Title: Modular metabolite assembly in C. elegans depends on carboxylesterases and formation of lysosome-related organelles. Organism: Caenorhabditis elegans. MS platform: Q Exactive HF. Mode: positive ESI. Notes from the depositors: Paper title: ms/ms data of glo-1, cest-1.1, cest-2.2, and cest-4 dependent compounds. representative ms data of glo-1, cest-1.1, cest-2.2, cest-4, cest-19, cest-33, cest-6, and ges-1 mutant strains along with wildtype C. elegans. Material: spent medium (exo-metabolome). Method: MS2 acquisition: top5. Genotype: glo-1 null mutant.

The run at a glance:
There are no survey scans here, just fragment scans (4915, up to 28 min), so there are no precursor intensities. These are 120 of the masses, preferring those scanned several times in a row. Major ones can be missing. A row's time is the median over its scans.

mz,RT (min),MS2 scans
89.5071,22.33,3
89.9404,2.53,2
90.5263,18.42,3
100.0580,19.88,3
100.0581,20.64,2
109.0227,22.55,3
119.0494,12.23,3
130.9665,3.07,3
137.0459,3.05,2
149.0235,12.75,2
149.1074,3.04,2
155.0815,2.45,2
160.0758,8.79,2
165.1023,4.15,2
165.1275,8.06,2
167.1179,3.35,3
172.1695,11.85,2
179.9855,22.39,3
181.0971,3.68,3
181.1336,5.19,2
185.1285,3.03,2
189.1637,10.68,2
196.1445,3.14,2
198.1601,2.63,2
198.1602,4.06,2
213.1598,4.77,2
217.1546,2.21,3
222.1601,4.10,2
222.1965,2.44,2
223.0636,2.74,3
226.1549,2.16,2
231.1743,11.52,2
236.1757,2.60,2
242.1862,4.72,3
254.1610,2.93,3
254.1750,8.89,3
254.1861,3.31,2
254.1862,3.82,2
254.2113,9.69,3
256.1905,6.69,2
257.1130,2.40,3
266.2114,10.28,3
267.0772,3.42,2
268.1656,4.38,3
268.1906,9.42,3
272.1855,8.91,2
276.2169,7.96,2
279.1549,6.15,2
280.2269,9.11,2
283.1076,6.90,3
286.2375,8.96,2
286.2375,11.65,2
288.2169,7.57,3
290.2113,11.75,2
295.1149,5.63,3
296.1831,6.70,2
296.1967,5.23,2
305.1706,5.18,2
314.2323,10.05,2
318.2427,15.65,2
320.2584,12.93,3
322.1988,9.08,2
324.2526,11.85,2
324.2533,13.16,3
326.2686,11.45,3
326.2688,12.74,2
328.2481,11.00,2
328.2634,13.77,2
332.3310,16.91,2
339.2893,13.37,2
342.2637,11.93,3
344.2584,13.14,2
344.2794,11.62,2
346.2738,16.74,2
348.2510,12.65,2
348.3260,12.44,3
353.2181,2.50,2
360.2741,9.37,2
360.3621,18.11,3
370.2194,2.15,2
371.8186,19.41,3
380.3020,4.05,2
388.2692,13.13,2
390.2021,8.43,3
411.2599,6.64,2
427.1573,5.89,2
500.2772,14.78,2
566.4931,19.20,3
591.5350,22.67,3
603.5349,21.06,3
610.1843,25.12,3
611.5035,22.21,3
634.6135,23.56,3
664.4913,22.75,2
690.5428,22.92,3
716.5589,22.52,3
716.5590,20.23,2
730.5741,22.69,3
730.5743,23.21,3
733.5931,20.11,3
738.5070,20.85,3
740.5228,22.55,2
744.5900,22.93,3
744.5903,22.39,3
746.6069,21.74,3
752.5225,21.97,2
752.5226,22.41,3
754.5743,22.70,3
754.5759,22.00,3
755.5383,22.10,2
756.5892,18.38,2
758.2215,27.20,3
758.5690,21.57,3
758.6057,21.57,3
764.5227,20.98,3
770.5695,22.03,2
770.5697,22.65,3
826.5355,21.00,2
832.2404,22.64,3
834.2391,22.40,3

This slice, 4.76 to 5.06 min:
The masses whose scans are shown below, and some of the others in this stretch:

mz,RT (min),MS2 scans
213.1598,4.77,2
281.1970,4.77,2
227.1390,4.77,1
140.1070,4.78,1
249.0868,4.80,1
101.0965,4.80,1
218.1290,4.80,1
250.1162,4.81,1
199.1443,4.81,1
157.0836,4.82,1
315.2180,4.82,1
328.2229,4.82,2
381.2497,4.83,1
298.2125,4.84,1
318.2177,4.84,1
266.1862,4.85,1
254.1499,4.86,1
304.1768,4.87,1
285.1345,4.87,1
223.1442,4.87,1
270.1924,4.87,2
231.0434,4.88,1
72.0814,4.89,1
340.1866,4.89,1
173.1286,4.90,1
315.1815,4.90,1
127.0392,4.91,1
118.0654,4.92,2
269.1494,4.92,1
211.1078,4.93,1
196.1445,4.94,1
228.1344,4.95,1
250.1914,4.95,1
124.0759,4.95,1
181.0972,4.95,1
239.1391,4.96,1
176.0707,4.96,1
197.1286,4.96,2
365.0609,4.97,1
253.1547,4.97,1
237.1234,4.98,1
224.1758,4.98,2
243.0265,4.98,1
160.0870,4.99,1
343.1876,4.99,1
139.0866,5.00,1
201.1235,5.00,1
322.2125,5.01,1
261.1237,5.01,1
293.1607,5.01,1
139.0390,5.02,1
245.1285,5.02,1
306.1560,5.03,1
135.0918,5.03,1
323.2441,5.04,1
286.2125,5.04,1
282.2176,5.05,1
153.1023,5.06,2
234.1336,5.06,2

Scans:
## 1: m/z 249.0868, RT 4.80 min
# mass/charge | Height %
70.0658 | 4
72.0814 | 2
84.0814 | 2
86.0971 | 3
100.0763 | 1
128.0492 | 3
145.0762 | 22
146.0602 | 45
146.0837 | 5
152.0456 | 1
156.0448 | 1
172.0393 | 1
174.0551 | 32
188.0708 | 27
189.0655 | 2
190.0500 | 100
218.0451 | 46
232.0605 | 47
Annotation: Ion formula C12H13N2O4+; adduct and structure open. Confidence 0.99.
Peaks: 232.0605: C12H10NO4+ (NH3 lost); 218.0451: C11H8NO4+ (CH5N lost); 190.0500: C10H8NO3+ (C2H5NO lost); 188.0708: C11H10NO2+ (CH3NO2 lost); 174.0551: C10H8NO2+ (C2H5NO2 lost); 146.0602: C9H8NO+ (C3H5NO3 lost); 145.0762: C9H9N2+ (C3H4O4 lost); 70.0658: C4H8N+ (C8H5NO4 lost)

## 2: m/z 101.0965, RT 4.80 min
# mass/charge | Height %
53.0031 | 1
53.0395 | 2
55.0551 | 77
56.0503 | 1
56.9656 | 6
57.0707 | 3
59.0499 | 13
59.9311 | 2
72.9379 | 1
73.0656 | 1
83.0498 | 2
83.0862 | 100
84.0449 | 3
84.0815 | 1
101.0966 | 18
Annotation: Likely formula C6H12O ([M+H]+, ion C6H13O+). Confidence 0.74.
Peaks: 101.0966: precursor; 83.0862: C6H11+ (H2O lost); 59.0499: C3H7O+ (C3H6 lost); 55.0551: C4H7+ (C2H6O lost)

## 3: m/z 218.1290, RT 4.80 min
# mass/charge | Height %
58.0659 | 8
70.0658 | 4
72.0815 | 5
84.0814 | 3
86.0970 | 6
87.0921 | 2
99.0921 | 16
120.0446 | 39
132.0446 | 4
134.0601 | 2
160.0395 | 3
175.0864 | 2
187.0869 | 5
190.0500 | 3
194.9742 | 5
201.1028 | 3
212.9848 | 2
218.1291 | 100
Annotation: Likely formula C12H15N3O ([M+H]+, ion C12H16N3O+). Confidence 0.82.
Peaks: 218.1291: precursor; 201.1028: C12H13N2O+ (NH3 lost); 187.0869: C11H11N2O+ (CH5N lost); 132.0446: C8H6NO+ (C4H10N2 lost); 120.0446: C7H6NO+ (C5H10N2 lost); 99.0921: C5H11N2+ (C7H5NO lost); 87.0921: C4H11N2+ (C8H5NO lost); 86.0970: C5H12N+ (C7H4N2O lost); 84.0814: C5H10N+ (C7H6N2O lost); 72.0815: C4H10N+ (C8H6N2O lost); 70.0658: C4H8N+ (C8H8N2O lost); 58.0659: C3H8N+ (C9H8N2O lost)

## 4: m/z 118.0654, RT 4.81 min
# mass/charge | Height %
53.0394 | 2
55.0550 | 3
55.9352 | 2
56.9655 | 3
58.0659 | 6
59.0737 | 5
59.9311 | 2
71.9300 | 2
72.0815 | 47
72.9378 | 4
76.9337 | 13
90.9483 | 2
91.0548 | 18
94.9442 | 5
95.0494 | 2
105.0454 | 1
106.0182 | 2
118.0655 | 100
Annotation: Ion formula C8H8N+; adduct and structure open.

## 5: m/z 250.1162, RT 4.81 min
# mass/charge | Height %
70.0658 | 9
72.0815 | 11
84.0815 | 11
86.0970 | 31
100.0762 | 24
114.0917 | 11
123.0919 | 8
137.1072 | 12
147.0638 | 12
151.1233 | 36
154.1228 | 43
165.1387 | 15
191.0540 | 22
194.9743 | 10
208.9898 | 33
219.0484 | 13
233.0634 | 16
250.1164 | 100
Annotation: Likely formula C10H17N3O3 ([M+Na]+, ion C10H17N3NaO3+). Confidence 0.84. Class: Carboxylic acids and derivatives. Another ion of the same compound would help confirm this.
Peaks: 250.1164: precursor; 154.1228: C9H16NO+ (CHN2NaO2 lost); 151.1233: C9H15N2+ (CH2NNaO3 lost); 137.1072: C8H13N2+ (C2H4NNaO3 lost); 123.0919: C7H11N2+ (C3H6NNaO3 lost); 114.0917: C6H12NO+ (C4H5N2NaO2 lost); 100.0762: C5H10NO+ (C5H7N2NaO2 lost); 86.0970: C5H12N+ (C5H5N2NaO3 lost); 84.0815: C5H10N+ (C5H7N2NaO3 lost); 72.0815: C4H10N+ (C6H7N2NaO3 lost); 70.0658: C4H8N+ (C6H9N2NaO3 lost)

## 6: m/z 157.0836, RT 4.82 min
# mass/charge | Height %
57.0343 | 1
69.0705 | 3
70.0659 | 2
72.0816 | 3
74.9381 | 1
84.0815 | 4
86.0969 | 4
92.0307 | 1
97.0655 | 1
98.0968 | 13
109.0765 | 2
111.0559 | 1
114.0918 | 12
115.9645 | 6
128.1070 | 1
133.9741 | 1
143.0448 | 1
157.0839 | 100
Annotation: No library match. No formula scored well. Low-mass fragments fit 111.0559 C5H7N2O+, 109.0765 C6H9N2+, 84.0815 C5H10N+. Often a marker: 84.0815 (lysine or pipecolate immonium); isomers are possible.

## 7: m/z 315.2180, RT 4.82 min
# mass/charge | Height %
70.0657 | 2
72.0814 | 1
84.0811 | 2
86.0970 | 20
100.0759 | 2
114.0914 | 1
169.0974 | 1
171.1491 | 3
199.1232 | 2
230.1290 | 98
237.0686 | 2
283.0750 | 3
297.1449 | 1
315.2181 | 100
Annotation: Tentative composition C18H27N4O+. Confidence 0.57.
Peaks: 315.2181: precursor; 230.1290: C13H16N3O+ (C5H11N lost); 86.0970: C5H12N+

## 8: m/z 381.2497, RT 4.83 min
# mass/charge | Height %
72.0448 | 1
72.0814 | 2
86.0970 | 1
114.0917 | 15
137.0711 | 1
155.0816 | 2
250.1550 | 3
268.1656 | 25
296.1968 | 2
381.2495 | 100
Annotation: Tentative composition C19H33N4O4+. Another ion of the same compound would help confirm this.

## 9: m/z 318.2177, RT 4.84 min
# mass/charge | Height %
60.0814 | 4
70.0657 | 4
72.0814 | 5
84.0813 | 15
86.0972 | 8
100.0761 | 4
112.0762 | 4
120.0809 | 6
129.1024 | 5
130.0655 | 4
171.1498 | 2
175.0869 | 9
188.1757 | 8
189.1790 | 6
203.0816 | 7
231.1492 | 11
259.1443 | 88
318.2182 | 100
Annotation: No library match. No formula scored well. Losses from the precursor: C3H9N to 259.1443. Low-mass fragments fit 129.1024 C6H13N2O+, 120.0809 C8H10N+, 86.0972 C5H12N+, 84.0813 C5H10N+, 72.0814 C4H10N+. Often a marker: 84.0813 (lysine or pipecolate immonium); isomers are possible.

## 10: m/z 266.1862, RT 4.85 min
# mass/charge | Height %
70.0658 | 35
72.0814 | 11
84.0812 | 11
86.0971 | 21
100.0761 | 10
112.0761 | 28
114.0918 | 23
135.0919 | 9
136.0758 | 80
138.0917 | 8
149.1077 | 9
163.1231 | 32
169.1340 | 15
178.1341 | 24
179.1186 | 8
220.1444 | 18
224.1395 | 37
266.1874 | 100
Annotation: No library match. No formula scored well. Losses from the precursor: C3H6 to 224.1395, C2H6O to 220.1444. Low-mass fragments fit 169.1340 C9H17N2O+, 149.1077 C9H13N2+, 138.0917 C8H12NO+, 136.0758 C8H10NO+, 135.0919 C8H11N2+, 114.0918 C6H12NO+, 112.0761 C6H10NO+, 100.0761 C5H10NO+, 86.0971 C5H12N+, 84.0812 C5H10N+, 72.0814 C4H10N+, 70.0658 C4H8N+. Often a marker: 136.0758 (tyrosine immonium), 86.0971 (leucine or isoleucine immonium), 70.0658 (proline immonium); isomers are possible.

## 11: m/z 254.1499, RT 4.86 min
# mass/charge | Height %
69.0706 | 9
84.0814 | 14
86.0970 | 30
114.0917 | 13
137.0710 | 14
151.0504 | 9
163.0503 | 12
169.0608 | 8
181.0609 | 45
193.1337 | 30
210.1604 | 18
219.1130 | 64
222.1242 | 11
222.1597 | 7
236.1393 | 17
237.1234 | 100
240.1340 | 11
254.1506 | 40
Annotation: Likely formula C12H19N3O3 ([M+H]+, ion C12H20N3O3+). Confidence 0.82.
Peaks: 254.1506: precursor; 237.1234: C12H17N2O3+ (NH3 lost); 222.1242: C11H16N3O2+ (CH4O lost); 219.1130: C12H15N2O2+ (H2O + NH3 lost); 210.1604: C11H20N3O+ (CO2 lost); 193.1337: C11H17N2O+ (CH3NO2 lost); 181.0609: C8H9N2O3+ (C4H11N lost); 169.0608: C7H9N2O3+ (C5H11N lost); 151.0504: C7H7N2O2+ (C5H13NO lost); 137.0710: C7H9N2O+ (C5H11NO2 lost); 114.0917: C6H12NO+ (C6H8N2O2 lost); 86.0970: C5H12N+ (C7H8N2O3 lost); 84.0814: C5H10N+ (C7H10N2O3 lost); 69.0706: C5H9+ (C7H11N3O3 lost)

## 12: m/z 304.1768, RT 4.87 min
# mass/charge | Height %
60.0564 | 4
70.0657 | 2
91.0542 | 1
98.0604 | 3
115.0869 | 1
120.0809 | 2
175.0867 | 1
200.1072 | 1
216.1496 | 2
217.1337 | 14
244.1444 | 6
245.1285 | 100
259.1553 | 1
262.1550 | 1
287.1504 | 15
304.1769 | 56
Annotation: Tentatively N=C(N)NCCCC1NC(=O)C(Cc2ccccc2)NC1=O or a related isomer (C15H21N5O2, [M+H]+). Confidence 0.53. Class: Carboxylic acids and derivatives.
Peaks: 304.1769: precursor; 245.1285: C12H15N5O+•; 217.1337: C13H17N2O+ (C2H5N3O lost)

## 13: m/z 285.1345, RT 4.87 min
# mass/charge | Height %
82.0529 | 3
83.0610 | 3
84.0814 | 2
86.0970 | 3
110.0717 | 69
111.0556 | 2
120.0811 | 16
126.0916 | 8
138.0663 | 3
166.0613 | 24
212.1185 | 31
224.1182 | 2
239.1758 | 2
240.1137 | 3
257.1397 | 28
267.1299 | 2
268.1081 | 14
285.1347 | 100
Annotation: Likely formula C15H16N4O2 ([M+H]+, ion C15H17N4O2+). Confidence 0.84.
Structure candidates, most likely first: CYCLO(-HIS-PHE), O=C1NC(Cc2cnc[nH]2)C(=O)NC1Cc1ccccc1 as [M+H]+, p=0.61; Phe-his, NC(Cc1ccccc1)C(=O)NC(Cc1cnc[nH]1)C(=O)O as [M+H-H2O]+, p=0.09; none of these, p=0.30
Peaks: 285.1347: precursor; 240.1137: C14H14N3O+ (CH3NO lost); 212.1185: C13H14N3+ (C2H3NO2 lost); 166.0613: C7H8N3O2+ (C8H9N lost); 138.0663: C6H8N3O+ (C9H9NO lost); 126.0916: C7H12NO+ (C8H5N3O lost); 120.0811: C8H10N+ (C7H7N3O2 lost); 110.0717: C5H8N3+ (C10H9NO2 lost); 86.0970: C5H12N+ (C10H5N3O2 lost); 83.0610: C4H7N2+

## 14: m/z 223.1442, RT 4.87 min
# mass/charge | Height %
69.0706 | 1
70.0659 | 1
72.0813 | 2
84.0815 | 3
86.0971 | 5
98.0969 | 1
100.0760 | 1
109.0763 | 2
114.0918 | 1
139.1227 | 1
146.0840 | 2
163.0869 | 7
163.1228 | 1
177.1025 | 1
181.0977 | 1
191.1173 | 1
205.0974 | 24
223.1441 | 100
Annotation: Tentative composition C12H19N2O2+.

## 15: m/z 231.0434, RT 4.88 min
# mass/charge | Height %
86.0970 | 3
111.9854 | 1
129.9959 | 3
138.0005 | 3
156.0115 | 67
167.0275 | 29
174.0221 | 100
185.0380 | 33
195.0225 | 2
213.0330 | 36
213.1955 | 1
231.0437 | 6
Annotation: Likely formula C8H10N2O4S ([M+H]+, ion C8H11N2O4S+). Confidence 1.00. Class: Carboxylic acids and derivatives.
Structure candidates for C8H10N2O4S [M+H]+, most likely first: CC(O)c1nc(C(=O)NCC(=O)O)cs1 (in silico), p=0.20; NC1C(=O)N2C(C(=O)O)=C(CO)CSC12, p=0.03; none of these, p=0.77
Peaks: 231.0437: precursor; 213.0330: C8H9N2O3S+ (H2O lost); 185.0380: C7H9N2O2S+ (CH2O2 lost); 174.0221: C6H8NO3S+ (C2H3NO lost); 167.0275: C7H7N2OS+ (CH2O2 + H2O lost); 156.0115: C6H6NO2S+ (C2H5NO2 lost)

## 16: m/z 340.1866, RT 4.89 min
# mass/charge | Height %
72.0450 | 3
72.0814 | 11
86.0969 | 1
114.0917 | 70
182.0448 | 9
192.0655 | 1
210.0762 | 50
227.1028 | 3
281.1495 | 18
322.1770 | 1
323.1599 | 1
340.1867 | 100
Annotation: Tentative composition C16H26N3O5+. Confidence 0.68.
Peaks: 340.1867: precursor; 227.1028: C10H15N2O4+ (C6H11NO lost); 210.0762: C10H12NO4+ (C6H14N2O lost); 182.0448: C8H8NO4+ (C8H18N2O lost); 114.0917: C6H12NO+; 72.0814: C4H10N+; 72.0450: C3H6NO+

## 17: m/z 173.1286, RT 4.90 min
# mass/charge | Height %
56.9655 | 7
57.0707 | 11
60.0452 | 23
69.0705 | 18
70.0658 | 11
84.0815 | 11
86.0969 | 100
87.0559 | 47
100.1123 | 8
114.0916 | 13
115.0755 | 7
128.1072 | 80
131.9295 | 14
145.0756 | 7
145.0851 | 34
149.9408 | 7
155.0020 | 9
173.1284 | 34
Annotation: Ion formula C8H17N2O2+; adduct and structure open. Confidence 1.00. Class: Carboxylic acids and derivatives.
Peaks: 173.1284: precursor; 128.1072: C7H14NO+ (CH3NO lost); 115.0755: C6H11O2+ (C2H6N2 lost); 114.0916: C6H12NO+ (C2H5NO lost); 100.1123: C6H14N+ (C2H3NO2 lost); 87.0559: C3H7N2O+ (C5H10O lost); 86.0969: C5H12N+ (C3H5NO2 lost); 84.0815: C5H10N+ (C3H7NO2 lost); 70.0658: C4H8N+ (C4H9NO2 lost); 69.0705: C5H9+ (C3H8N2O2 lost); 60.0452: C2H6NO+ (C6H11NO lost); 57.0707: C4H9+ (C4H8N2O2 lost)

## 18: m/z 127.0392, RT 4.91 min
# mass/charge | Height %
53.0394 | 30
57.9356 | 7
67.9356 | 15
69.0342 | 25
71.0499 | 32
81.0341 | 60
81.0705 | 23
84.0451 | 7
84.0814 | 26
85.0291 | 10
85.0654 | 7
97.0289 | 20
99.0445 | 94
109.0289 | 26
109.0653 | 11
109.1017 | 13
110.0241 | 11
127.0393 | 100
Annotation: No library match. No formula scored well. Losses from the precursor: H2O to 109.0289, CO to 99.0445, CH2O2 to 81.0341, C2H2O3 to 53.0394. Low-mass fragments fit 109.0289 C6H5O2+, 99.0445 C5H7O2+, 97.0289 C5H5O2+, 85.0291 C4H5O2+, 81.0341 C5H5O+, 71.0499 C4H7O+, 69.0342 C4H5O+.

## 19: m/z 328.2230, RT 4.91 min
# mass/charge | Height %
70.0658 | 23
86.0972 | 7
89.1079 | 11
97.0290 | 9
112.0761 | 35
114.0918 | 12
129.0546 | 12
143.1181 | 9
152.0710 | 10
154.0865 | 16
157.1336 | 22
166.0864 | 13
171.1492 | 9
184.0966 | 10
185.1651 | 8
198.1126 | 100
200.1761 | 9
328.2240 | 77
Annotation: Tentative composition C16H30N3O4+. The call may need more than this one scan. Confidence 0.73.
Peaks: 328.2240: precursor; 200.1761: C10H22N3O+ (C6H8O3 lost); 198.1126: C10H16NO3+ (C6H14N2O lost); 185.1651: C10H21N2O+ (C6H9NO3 lost); 184.0966: C9H14NO3+ (C7H16N2O lost); 171.1492: C9H19N2O+ (C7H11NO3 lost); 166.0864: C9H12NO2+ (C7H18N2O2 lost); 157.1336: C8H17N2O+ (C8H13NO3 lost); 154.0865: C8H12NO2+ (C8H18N2O2 lost); 152.0710: C8H10NO2+ (C8H20N2O2 lost); 143.1181: C7H15N2O+ (C9H15NO3 lost); 129.0546: C6H9O3+ (C10H21N3O lost); 114.0918: C6H12NO+; 112.0761: C6H10NO+; 97.0290: C5H5O2+; 89.1079: C4H13N2+; 86.0972: C5H12N+; 70.0658: C4H8N+

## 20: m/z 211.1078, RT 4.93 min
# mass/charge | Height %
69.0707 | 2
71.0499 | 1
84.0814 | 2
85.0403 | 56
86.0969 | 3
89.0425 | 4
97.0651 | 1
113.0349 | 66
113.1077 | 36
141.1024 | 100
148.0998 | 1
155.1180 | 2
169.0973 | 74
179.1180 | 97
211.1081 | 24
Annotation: Ion formula C10H15N2O3+; adduct and structure open. Confidence 0.94.
Peaks: 211.1081: precursor; 169.0973: C8H13N2O2+ (C2H2O lost); 141.1024: C7H13N2O+ (C3H2O2 lost); 113.1077: C6H13N2+ (C4H2O3 lost); 113.0349: C4H5N2O2+ (C6H10O lost); 85.0403: C3H5N2O+ (C7H10O2 lost)

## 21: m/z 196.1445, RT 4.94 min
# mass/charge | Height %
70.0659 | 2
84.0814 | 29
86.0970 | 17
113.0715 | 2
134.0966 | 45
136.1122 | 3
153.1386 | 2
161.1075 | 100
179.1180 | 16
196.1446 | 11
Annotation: Likely formula C10H17N3O ([M+H]+, ion C10H18N3O+). Confidence 0.71.
Structure candidates for C10H17N3O [M+H]+, most likely first: NCCCCCn1cccc1C(N)=O (in silico), p=0.10; none of these, p=0.90
Peaks: 196.1446: precursor; 179.1180: C10H15N2O+ (NH3 lost); 161.1075: C10H13N2+ (H2O + NH3 lost); 134.0966: C9H12N+ (CH6N2O lost); 86.0970: C5H12N+ (C5H6N2O lost); 84.0814: C5H10N+ (C5H8N2O lost)

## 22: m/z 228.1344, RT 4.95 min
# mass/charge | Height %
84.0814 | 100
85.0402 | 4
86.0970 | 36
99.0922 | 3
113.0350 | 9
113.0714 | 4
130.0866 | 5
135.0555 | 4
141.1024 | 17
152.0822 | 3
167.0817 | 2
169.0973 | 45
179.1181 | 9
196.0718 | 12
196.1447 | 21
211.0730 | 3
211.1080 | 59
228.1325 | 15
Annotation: Tentative composition C10H18N3O3+. Confidence 0.85.
Peaks: 211.1080: C10H15N2O3+ (NH3 lost); 169.0973: C8H13N2O2+ (C2H5NO lost); 141.1024: C7H13N2O+ (C3H5NO2 lost); 135.0555: C7H7N2O+; 130.0866: C6H12NO2+ (C4H6N2O lost); 113.0714: C5H9N2O+ (C5H9NO2 lost); 113.0350: C4H5N2O2+ (C6H13NO lost); 86.0970: C5H12N+ (C5H6N2O3 lost); 85.0402: C3H5N2O+ (C7H13NO2 lost); 84.0814: C5H10N+ (C5H8N2O3 lost)

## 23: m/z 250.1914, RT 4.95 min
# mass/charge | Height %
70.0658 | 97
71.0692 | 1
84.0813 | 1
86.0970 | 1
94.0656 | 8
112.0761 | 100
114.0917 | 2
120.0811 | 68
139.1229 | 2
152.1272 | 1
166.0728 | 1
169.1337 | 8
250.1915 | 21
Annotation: Likely formula C14H23N3O ([M+H]+, ion C14H24N3O+). Confidence 0.78.
Peaks: 250.1915: precursor; 169.1337: C9H17N2O+ (C5H7N lost); 120.0811: C8H10N+ (C6H14N2O lost); 112.0761: C6H10NO+ (C8H14N2 lost); 94.0656: C6H8N+ (C8H16N2O lost); 70.0658: C4H8N+ (C10H16N2O lost)

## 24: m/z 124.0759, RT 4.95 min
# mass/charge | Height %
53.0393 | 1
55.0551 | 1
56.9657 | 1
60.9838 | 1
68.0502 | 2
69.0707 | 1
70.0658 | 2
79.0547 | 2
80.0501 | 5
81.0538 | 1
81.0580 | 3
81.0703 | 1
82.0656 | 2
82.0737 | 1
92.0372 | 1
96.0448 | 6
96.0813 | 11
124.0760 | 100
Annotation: Ion formula C7H10NO+; adduct and structure open. Confidence 1.00.
Peaks: 124.0760: precursor; 96.0813: C6H10N+ (CO lost); 96.0448: C5H6NO+ (C2H4 lost); 82.0656: C5H8N+ (C2H2O lost); 81.0703: C6H9+ (HNCO lost); 80.0501: C5H6N+ (C2H4O lost); 79.0547: C6H7+ (CH3NO lost); 70.0658: C4H8N+ (C3H2O lost); 69.0707: C5H9+ (C2HNO lost); 68.0502: C4H6N+ (C3H4O lost); 55.0551: C4H7+ (C3H3NO lost); 53.0393: C4H5+ (C3H5NO lost)

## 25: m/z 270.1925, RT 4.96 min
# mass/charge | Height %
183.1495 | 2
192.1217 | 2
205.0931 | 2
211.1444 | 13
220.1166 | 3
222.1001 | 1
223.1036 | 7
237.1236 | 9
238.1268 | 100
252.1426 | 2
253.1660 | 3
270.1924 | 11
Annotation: Ion formula C12H24N5O2+; adduct and structure open. A better scan would help confirm this. Some main peaks are unassigned, so the spectrum may be mixed.

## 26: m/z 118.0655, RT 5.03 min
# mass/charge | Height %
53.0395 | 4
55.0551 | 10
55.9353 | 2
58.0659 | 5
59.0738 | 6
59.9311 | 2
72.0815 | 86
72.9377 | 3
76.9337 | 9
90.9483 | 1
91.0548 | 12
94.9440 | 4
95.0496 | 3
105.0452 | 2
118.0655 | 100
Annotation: Tentative composition C8H8N+.

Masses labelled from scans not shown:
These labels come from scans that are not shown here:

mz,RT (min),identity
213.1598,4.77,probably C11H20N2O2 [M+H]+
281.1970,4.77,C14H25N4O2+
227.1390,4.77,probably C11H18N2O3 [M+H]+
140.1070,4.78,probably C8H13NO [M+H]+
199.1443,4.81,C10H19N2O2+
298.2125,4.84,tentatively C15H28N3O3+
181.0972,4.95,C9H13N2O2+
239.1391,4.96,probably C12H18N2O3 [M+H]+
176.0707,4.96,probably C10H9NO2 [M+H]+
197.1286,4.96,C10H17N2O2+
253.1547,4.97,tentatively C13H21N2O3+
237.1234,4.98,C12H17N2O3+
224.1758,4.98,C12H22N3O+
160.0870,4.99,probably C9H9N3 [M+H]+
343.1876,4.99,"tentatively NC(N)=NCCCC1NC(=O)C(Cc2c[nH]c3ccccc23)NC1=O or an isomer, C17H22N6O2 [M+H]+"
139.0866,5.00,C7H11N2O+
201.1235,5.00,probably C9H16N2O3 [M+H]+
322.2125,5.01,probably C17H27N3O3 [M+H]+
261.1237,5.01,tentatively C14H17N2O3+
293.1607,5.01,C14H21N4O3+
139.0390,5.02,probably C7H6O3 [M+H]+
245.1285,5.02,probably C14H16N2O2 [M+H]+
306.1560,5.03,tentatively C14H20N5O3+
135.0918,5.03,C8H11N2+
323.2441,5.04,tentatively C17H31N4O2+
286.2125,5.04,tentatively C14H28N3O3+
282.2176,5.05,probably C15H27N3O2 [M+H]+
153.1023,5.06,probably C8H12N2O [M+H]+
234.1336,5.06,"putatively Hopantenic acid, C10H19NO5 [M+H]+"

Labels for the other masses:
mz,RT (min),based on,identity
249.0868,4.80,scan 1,C12H13N2O4+
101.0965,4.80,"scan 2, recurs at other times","probably C6H12O [M+H]+ (perhaps background, or a peak's tail)"
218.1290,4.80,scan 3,probably C12H15N3O [M+H]+
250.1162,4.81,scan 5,probably C10H17N3O3 [M+Na]+
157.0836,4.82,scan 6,unlabelled
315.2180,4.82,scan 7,tentatively C18H27N4O+
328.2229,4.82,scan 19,tentatively C16H30N3O4+
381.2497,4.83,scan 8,tentatively C19H33N4O4+
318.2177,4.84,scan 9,unlabelled
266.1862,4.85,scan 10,unlabelled
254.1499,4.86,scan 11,probably C12H19N3O3 [M+H]+
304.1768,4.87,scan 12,"tentatively N=C(N)NCCCC1NC(=O)C(Cc2ccccc2)NC1=O or an isomer, C15H21N5O2 [M+H]+"
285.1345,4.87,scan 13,probably C15H16N4O2 [M+H]+
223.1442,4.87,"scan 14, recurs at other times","tentatively C12H19N2O2+ (perhaps background, or a peak's tail)"
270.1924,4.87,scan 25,probably C12H24N5O2+ (the spectrum may be mixed)
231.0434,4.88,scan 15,probably C8H10N2O4S [M+H]+
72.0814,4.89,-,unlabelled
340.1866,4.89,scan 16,tentatively C16H26N3O5+
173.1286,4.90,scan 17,C8H17N2O2+
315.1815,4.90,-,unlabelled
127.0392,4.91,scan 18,unlabelled
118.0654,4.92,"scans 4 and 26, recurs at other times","probably C8H8N+ (perhaps background, or a peak's tail)"
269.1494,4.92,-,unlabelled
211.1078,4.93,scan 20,C10H15N2O3+
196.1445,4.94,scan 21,probably C10H17N3O [M+H]+
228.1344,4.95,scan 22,tentatively C10H18N3O3+
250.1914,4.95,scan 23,probably C14H23N3O [M+H]+
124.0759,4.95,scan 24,C7H10NO+
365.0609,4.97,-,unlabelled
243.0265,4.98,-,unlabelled